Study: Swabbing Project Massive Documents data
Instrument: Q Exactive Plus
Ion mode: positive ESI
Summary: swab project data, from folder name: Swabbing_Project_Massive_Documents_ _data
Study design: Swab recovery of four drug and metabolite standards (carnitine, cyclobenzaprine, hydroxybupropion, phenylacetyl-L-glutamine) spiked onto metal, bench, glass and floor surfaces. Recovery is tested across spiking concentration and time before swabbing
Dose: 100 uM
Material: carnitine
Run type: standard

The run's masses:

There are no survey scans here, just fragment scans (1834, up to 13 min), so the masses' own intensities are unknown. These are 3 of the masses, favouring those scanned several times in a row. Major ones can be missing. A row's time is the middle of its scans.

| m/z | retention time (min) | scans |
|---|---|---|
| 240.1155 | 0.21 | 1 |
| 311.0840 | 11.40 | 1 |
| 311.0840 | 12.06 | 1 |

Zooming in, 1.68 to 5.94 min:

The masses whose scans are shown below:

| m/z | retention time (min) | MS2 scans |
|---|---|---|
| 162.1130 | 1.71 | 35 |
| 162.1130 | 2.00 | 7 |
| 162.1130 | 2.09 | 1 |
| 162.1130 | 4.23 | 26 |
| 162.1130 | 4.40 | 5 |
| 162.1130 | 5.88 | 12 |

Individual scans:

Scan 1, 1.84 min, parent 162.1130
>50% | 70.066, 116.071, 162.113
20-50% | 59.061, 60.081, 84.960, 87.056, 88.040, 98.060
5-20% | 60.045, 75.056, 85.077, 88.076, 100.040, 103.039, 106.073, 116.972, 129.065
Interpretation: Composition C7H16NO3+; not identified further.
Peak formulas, by exact mass: 162.113 C7H16NO3+ (precursor); 116.071 C5H10NO2+ loss of C2H6O; 103.039 C4H7O3+ loss of C3H9N; 100.040 C4H6NO2+; 98.060 C5H8NO+; 88.076 C4H10NO+ loss of C3H6O2; 88.040 C3H6NO2+ loss of C4H10O; 70.066 C4H8N+ loss of C3H8O3; 60.081 C3H10N+; 60.045 C2H6NO+

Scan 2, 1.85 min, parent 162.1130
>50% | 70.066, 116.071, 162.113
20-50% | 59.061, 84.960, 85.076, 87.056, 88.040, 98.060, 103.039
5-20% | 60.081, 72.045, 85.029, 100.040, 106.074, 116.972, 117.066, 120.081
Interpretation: Composition C7H16NO3+; not identified further.
Peak formulas, by exact mass: 162.113 C7H16NO3+ (precursor); 116.071 C5H10NO2+ loss of C2H6O; 103.039 C4H7O3+ loss of C3H9N; 100.040 C4H6NO2+; 98.060 C5H8NO+; 88.040 C3H6NO2+ loss of C4H10O; 85.029 C4H5O2+; 72.045 C3H6NO+ loss of C4H10O2; 70.066 C4H8N+ loss of C3H8O3; 60.081 C3H10N+

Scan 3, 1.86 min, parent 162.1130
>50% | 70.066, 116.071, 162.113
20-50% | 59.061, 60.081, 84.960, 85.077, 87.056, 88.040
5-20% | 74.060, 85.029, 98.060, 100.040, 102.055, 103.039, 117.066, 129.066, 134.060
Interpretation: Composition C7H16NO3+; not identified further.
Peak formulas, by exact mass: 162.113 C7H16NO3+ (precursor); 116.071 C5H10NO2+ loss of C2H6O; 103.039 C4H7O3+ loss of C3H9N; 102.055 C4H8NO2+ loss of C3H8O; 100.040 C4H6NO2+; 98.060 C5H8NO+; 88.040 C3H6NO2+ loss of C4H10O; 85.029 C4H5O2+; 74.060 C3H8NO+ loss of C4H8O2; 70.066 C4H8N+ loss of C3H8O3; 60.081 C3H10N+

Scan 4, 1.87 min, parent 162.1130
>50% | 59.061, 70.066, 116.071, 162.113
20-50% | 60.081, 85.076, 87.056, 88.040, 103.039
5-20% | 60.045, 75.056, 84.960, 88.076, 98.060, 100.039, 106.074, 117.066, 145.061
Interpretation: Composition C7H16NO3+; not identified further.
Peak formulas, by exact mass: 162.113 C7H16NO3+ (precursor); 116.071 C5H10NO2+ loss of C2H6O; 103.039 C4H7O3+ loss of C3H9N; 100.039 C4H6NO2+; 98.060 C5H8NO+; 88.076 C4H10NO+ loss of C3H6O2; 88.040 C3H6NO2+ loss of C4H10O; 70.066 C4H8N+ loss of C3H8O3; 60.081 C3H10N+; 60.045 C2H6NO+

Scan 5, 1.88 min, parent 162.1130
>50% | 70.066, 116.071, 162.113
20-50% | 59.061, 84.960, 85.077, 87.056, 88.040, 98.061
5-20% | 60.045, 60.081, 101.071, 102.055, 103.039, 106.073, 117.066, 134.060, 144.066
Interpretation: Composition C7H16NO3+; not identified further.
Peak formulas, by exact mass: 162.113 C7H16NO3+ (precursor); 116.071 C5H10NO2+ loss of C2H6O; 103.039 C4H7O3+ loss of C3H9N; 102.055 C4H8NO2+ loss of C3H8O; 98.061 C5H8NO+; 88.040 C3H6NO2+ loss of C4H10O; 70.066 C4H8N+ loss of C3H8O3; 60.081 C3H10N+; 60.045 C2H6NO+

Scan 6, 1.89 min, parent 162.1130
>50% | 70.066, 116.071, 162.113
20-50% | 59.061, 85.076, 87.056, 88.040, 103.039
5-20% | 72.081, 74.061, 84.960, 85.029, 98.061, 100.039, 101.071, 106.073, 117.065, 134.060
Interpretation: Composition C7H16NO3+; not identified further.
Peak formulas, by exact mass: 162.113 C7H16NO3+ (precursor); 116.071 C5H10NO2+ loss of C2H6O; 103.039 C4H7O3+ loss of C3H9N; 100.039 C4H6NO2+; 98.061 C5H8NO+; 88.040 C3H6NO2+ loss of C4H10O; 85.029 C4H5O2+; 74.061 C3H8NO+ loss of C4H8O2; 72.081 C4H10N+ loss of C3H6O3; 70.066 C4H8N+ loss of C3H8O3

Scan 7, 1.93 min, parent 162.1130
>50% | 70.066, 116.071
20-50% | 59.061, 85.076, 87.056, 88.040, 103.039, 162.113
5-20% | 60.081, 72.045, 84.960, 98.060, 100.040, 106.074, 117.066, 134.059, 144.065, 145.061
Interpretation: Composition C7H16NO3+; not identified further.
Peak formulas, by exact mass: 162.113 C7H16NO3+ (precursor); 116.071 C5H10NO2+ loss of C2H6O; 103.039 C4H7O3+ loss of C3H9N; 100.040 C4H6NO2+; 98.060 C5H8NO+; 88.040 C3H6NO2+ loss of C4H10O; 72.045 C3H6NO+ loss of C4H10O2; 70.066 C4H8N+ loss of C3H8O3; 60.081 C3H10N+

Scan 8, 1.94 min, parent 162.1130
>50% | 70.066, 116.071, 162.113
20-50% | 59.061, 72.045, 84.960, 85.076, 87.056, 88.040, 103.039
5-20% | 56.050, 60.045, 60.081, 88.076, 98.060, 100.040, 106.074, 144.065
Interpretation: Composition C7H16NO3+; not identified further.
Peak formulas, by exact mass: 162.113 C7H16NO3+ (precursor); 116.071 C5H10NO2+ loss of C2H6O; 103.039 C4H7O3+ loss of C3H9N; 100.040 C4H6NO2+; 98.060 C5H8NO+; 88.076 C4H10NO+ loss of C3H6O2; 88.040 C3H6NO2+ loss of C4H10O; 72.045 C3H6NO+ loss of C4H10O2; 70.066 C4H8N+ loss of C3H8O3; 60.081 C3H10N+; 60.045 C2H6NO+; 56.050 C3H6N+

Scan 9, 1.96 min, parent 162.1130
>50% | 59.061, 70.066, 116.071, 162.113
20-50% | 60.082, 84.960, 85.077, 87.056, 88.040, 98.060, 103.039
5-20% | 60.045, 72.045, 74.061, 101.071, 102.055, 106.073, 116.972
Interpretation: Composition C7H16NO3+; not identified further.
Peak formulas, by exact mass: 162.113 C7H16NO3+ (precursor); 116.071 C5H10NO2+ loss of C2H6O; 103.039 C4H7O3+ loss of C3H9N; 102.055 C4H8NO2+ loss of C3H8O; 98.060 C5H8NO+; 88.040 C3H6NO2+ loss of C4H10O; 74.061 C3H8NO+ loss of C4H8O2; 72.045 C3H6NO+ loss of C4H10O2; 70.066 C4H8N+ loss of C3H8O3; 60.082 C3H10N+; 60.045 C2H6NO+

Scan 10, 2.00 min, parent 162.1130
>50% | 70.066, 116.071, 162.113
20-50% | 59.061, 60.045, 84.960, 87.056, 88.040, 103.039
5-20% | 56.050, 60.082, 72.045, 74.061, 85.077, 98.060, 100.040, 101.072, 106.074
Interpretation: Composition C7H16NO3+; not identified further.
Peak formulas, by exact mass: 162.113 C7H16NO3+ (precursor); 116.071 C5H10NO2+ loss of C2H6O; 103.039 C4H7O3+ loss of C3H9N; 100.040 C4H6NO2+; 98.060 C5H8NO+; 88.040 C3H6NO2+ loss of C4H10O; 74.061 C3H8NO+ loss of C4H8O2; 72.045 C3H6NO+ loss of C4H10O2; 70.066 C4H8N+ loss of C3H8O3; 60.082 C3H10N+; 60.045 C2H6NO+; 56.050 C3H6N+

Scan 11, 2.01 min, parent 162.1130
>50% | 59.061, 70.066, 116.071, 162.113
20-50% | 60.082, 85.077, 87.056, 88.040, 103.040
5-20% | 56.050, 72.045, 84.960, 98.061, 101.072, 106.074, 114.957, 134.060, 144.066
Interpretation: Composition C7H16NO3+; not identified further.
Peak formulas, by exact mass: 162.113 C7H16NO3+ (precursor); 116.071 C5H10NO2+ loss of C2H6O; 103.040 C4H7O3+ loss of C3H9N; 98.061 C5H8NO+; 88.040 C3H6NO2+ loss of C4H10O; 72.045 C3H6NO+ loss of C4H10O2; 70.066 C4H8N+ loss of C3H8O3; 60.082 C3H10N+; 56.050 C3H6N+

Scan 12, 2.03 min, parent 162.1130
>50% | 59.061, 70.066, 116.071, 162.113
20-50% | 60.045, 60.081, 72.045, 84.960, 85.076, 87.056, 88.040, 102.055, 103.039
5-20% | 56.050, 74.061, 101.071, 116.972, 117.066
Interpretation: Composition C7H16NO3+; not identified further.
Peak formulas, by exact mass: 162.113 C7H16NO3+ (precursor); 116.071 C5H10NO2+ loss of C2H6O; 103.039 C4H7O3+ loss of C3H9N; 102.055 C4H8NO2+ loss of C3H8O; 88.040 C3H6NO2+ loss of C4H10O; 74.061 C3H8NO+ loss of C4H8O2; 72.045 C3H6NO+ loss of C4H10O2; 70.066 C4H8N+ loss of C3H8O3; 60.081 C3H10N+; 60.045 C2H6NO+; 56.050 C3H6N+

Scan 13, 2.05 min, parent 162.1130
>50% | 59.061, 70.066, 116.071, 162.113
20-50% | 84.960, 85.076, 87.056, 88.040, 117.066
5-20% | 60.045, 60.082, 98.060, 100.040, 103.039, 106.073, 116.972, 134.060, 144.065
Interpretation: Composition C7H16NO3+; not identified further.
Peak formulas, by exact mass: 162.113 C7H16NO3+ (precursor); 116.071 C5H10NO2+ loss of C2H6O; 103.039 C4H7O3+ loss of C3H9N; 100.040 C4H6NO2+; 98.060 C5H8NO+; 88.040 C3H6NO2+ loss of C4H10O; 70.066 C4H8N+ loss of C3H8O3; 60.082 C3H10N+; 60.045 C2H6NO+

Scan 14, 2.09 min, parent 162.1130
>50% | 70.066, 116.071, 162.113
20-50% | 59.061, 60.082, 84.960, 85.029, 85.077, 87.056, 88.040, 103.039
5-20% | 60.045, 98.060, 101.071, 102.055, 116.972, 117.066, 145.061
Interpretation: Composition C7H16NO3+; not identified further.
Peak formulas, by exact mass: 162.113 C7H16NO3+ (precursor); 116.071 C5H10NO2+ loss of C2H6O; 103.039 C4H7O3+ loss of C3H9N; 102.055 C4H8NO2+ loss of C3H8O; 98.060 C5H8NO+; 88.040 C3H6NO2+ loss of C4H10O; 85.029 C4H5O2+; 70.066 C4H8N+ loss of C3H8O3; 60.082 C3H10N+; 60.045 C2H6NO+

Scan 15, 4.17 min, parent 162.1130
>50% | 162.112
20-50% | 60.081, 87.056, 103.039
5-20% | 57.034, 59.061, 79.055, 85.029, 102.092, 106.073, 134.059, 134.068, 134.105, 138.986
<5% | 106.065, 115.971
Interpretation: Composition C7H16NO3+; not identified further.
Peak formulas, by exact mass: 162.112 C7H16NO3+ (precursor); 103.039 C4H7O3+ loss of C3H9N; 102.092 C5H12NO+ loss of C2H4O2; 85.029 C4H5O2+; 79.055 C6H7+; 60.081 C3H10N+; 57.034 C3H5O+

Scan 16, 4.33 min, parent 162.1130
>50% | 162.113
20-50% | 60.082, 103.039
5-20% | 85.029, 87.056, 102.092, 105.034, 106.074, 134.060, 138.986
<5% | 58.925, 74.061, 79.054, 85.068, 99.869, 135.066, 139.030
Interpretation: Composition C7H16NO3+; not identified further.
Peak formulas, by exact mass: 162.113 C7H16NO3+ (precursor); 103.039 C4H7O3+ loss of C3H9N; 102.092 C5H12NO+ loss of C2H4O2; 85.029 C4H5O2+; 79.054 C6H7+; 74.061 C3H8NO+ loss of C4H8O2; 60.082 C3H10N+

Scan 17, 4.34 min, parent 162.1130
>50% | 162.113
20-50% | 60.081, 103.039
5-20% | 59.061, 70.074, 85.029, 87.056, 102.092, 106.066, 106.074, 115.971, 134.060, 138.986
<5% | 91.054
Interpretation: Composition C7H16NO3+; not identified further.
Peak formulas, by exact mass: 162.113 C7H16NO3+ (precursor); 103.039 C4H7O3+ loss of C3H9N; 102.092 C5H12NO+ loss of C2H4O2; 91.054 C7H7+; 85.029 C4H5O2+; 60.081 C3H10N+

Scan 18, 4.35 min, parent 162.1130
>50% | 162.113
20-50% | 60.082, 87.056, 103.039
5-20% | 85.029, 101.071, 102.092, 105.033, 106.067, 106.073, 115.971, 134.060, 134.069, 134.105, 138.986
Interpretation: Composition C7H16NO3+; not identified further.
Peak formulas, by exact mass: 162.113 C7H16NO3+ (precursor); 103.039 C4H7O3+ loss of C3H9N; 102.092 C5H12NO+ loss of C2H4O2; 85.029 C4H5O2+; 60.082 C3H10N+

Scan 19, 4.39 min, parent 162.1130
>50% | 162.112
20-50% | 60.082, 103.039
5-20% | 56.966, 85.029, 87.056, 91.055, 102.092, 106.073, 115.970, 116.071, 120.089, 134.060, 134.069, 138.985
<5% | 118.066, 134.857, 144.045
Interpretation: Composition C7H16NO3+; not identified further.
Peak formulas, by exact mass: 162.112 C7H16NO3+ (precursor); 116.071 C5H10NO2+ loss of C2H6O; 103.039 C4H7O3+ loss of C3H9N; 102.092 C5H12NO+ loss of C2H4O2; 91.055 C7H7+; 85.029 C4H5O2+; 60.082 C3H10N+

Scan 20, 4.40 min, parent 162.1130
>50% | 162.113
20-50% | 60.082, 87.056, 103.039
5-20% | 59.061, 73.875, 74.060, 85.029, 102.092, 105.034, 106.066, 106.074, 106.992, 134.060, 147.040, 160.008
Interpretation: Composition C7H16NO3+; not identified further.
Peak formulas, by exact mass: 162.113 C7H16NO3+ (precursor); 103.039 C4H7O3+ loss of C3H9N; 102.092 C5H12NO+ loss of C2H4O2; 85.029 C4H5O2+; 74.060 C3H8NO+ loss of C4H8O2; 60.082 C3H10N+

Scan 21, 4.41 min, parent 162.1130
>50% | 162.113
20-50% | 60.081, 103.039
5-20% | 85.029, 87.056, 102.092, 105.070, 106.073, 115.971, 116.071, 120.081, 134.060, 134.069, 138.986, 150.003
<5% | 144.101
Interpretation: Composition C7H16NO3+; not identified further.
Peak formulas, by exact mass: 162.113 C7H16NO3+ (precursor); 144.101 C7H14NO2+ loss of H2O; 116.071 C5H10NO2+ loss of C2H6O; 103.039 C4H7O3+ loss of C3H9N; 102.092 C5H12NO+ loss of C2H4O2; 85.029 C4H5O2+; 60.081 C3H10N+

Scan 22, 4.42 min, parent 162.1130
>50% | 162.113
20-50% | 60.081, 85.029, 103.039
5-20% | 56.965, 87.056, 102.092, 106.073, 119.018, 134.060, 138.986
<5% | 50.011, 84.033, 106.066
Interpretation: Composition C7H16NO3+; not identified further.
Peak formulas, by exact mass: 162.113 C7H16NO3+ (precursor); 103.039 C4H7O3+ loss of C3H9N; 102.092 C5H12NO+ loss of C2H4O2; 85.029 C4H5O2+; 60.081 C3H10N+

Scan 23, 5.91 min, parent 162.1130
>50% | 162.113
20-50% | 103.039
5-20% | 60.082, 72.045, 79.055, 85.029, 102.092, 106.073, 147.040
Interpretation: Composition C7H16NO3+; not identified further.
Peak formulas, by exact mass: 162.113 C7H16NO3+ (precursor); 103.039 C4H7O3+ loss of C3H9N; 102.092 C5H12NO+ loss of C2H4O2; 85.029 C4H5O2+; 79.055 C6H7+; 72.045 C3H6NO+ loss of C4H10O2; 60.082 C3H10N+

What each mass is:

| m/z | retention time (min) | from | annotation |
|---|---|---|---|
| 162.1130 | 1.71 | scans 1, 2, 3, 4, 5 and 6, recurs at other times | C7H16NO3+ (perhaps background, or a peak's tail) |
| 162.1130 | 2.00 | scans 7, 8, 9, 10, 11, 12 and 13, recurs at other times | C7H16NO3+ (perhaps background, or a peak's tail) |
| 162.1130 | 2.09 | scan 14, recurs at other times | C7H16NO3+ (perhaps background, or a peak's tail) |
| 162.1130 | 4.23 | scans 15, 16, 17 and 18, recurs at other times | C7H16NO3+ (perhaps background, or a peak's tail) |
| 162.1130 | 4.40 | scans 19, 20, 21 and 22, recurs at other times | C7H16NO3+ (perhaps background, or a peak's tail) |
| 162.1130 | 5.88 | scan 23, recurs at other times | C7H16NO3+ (perhaps background, or a peak's tail) |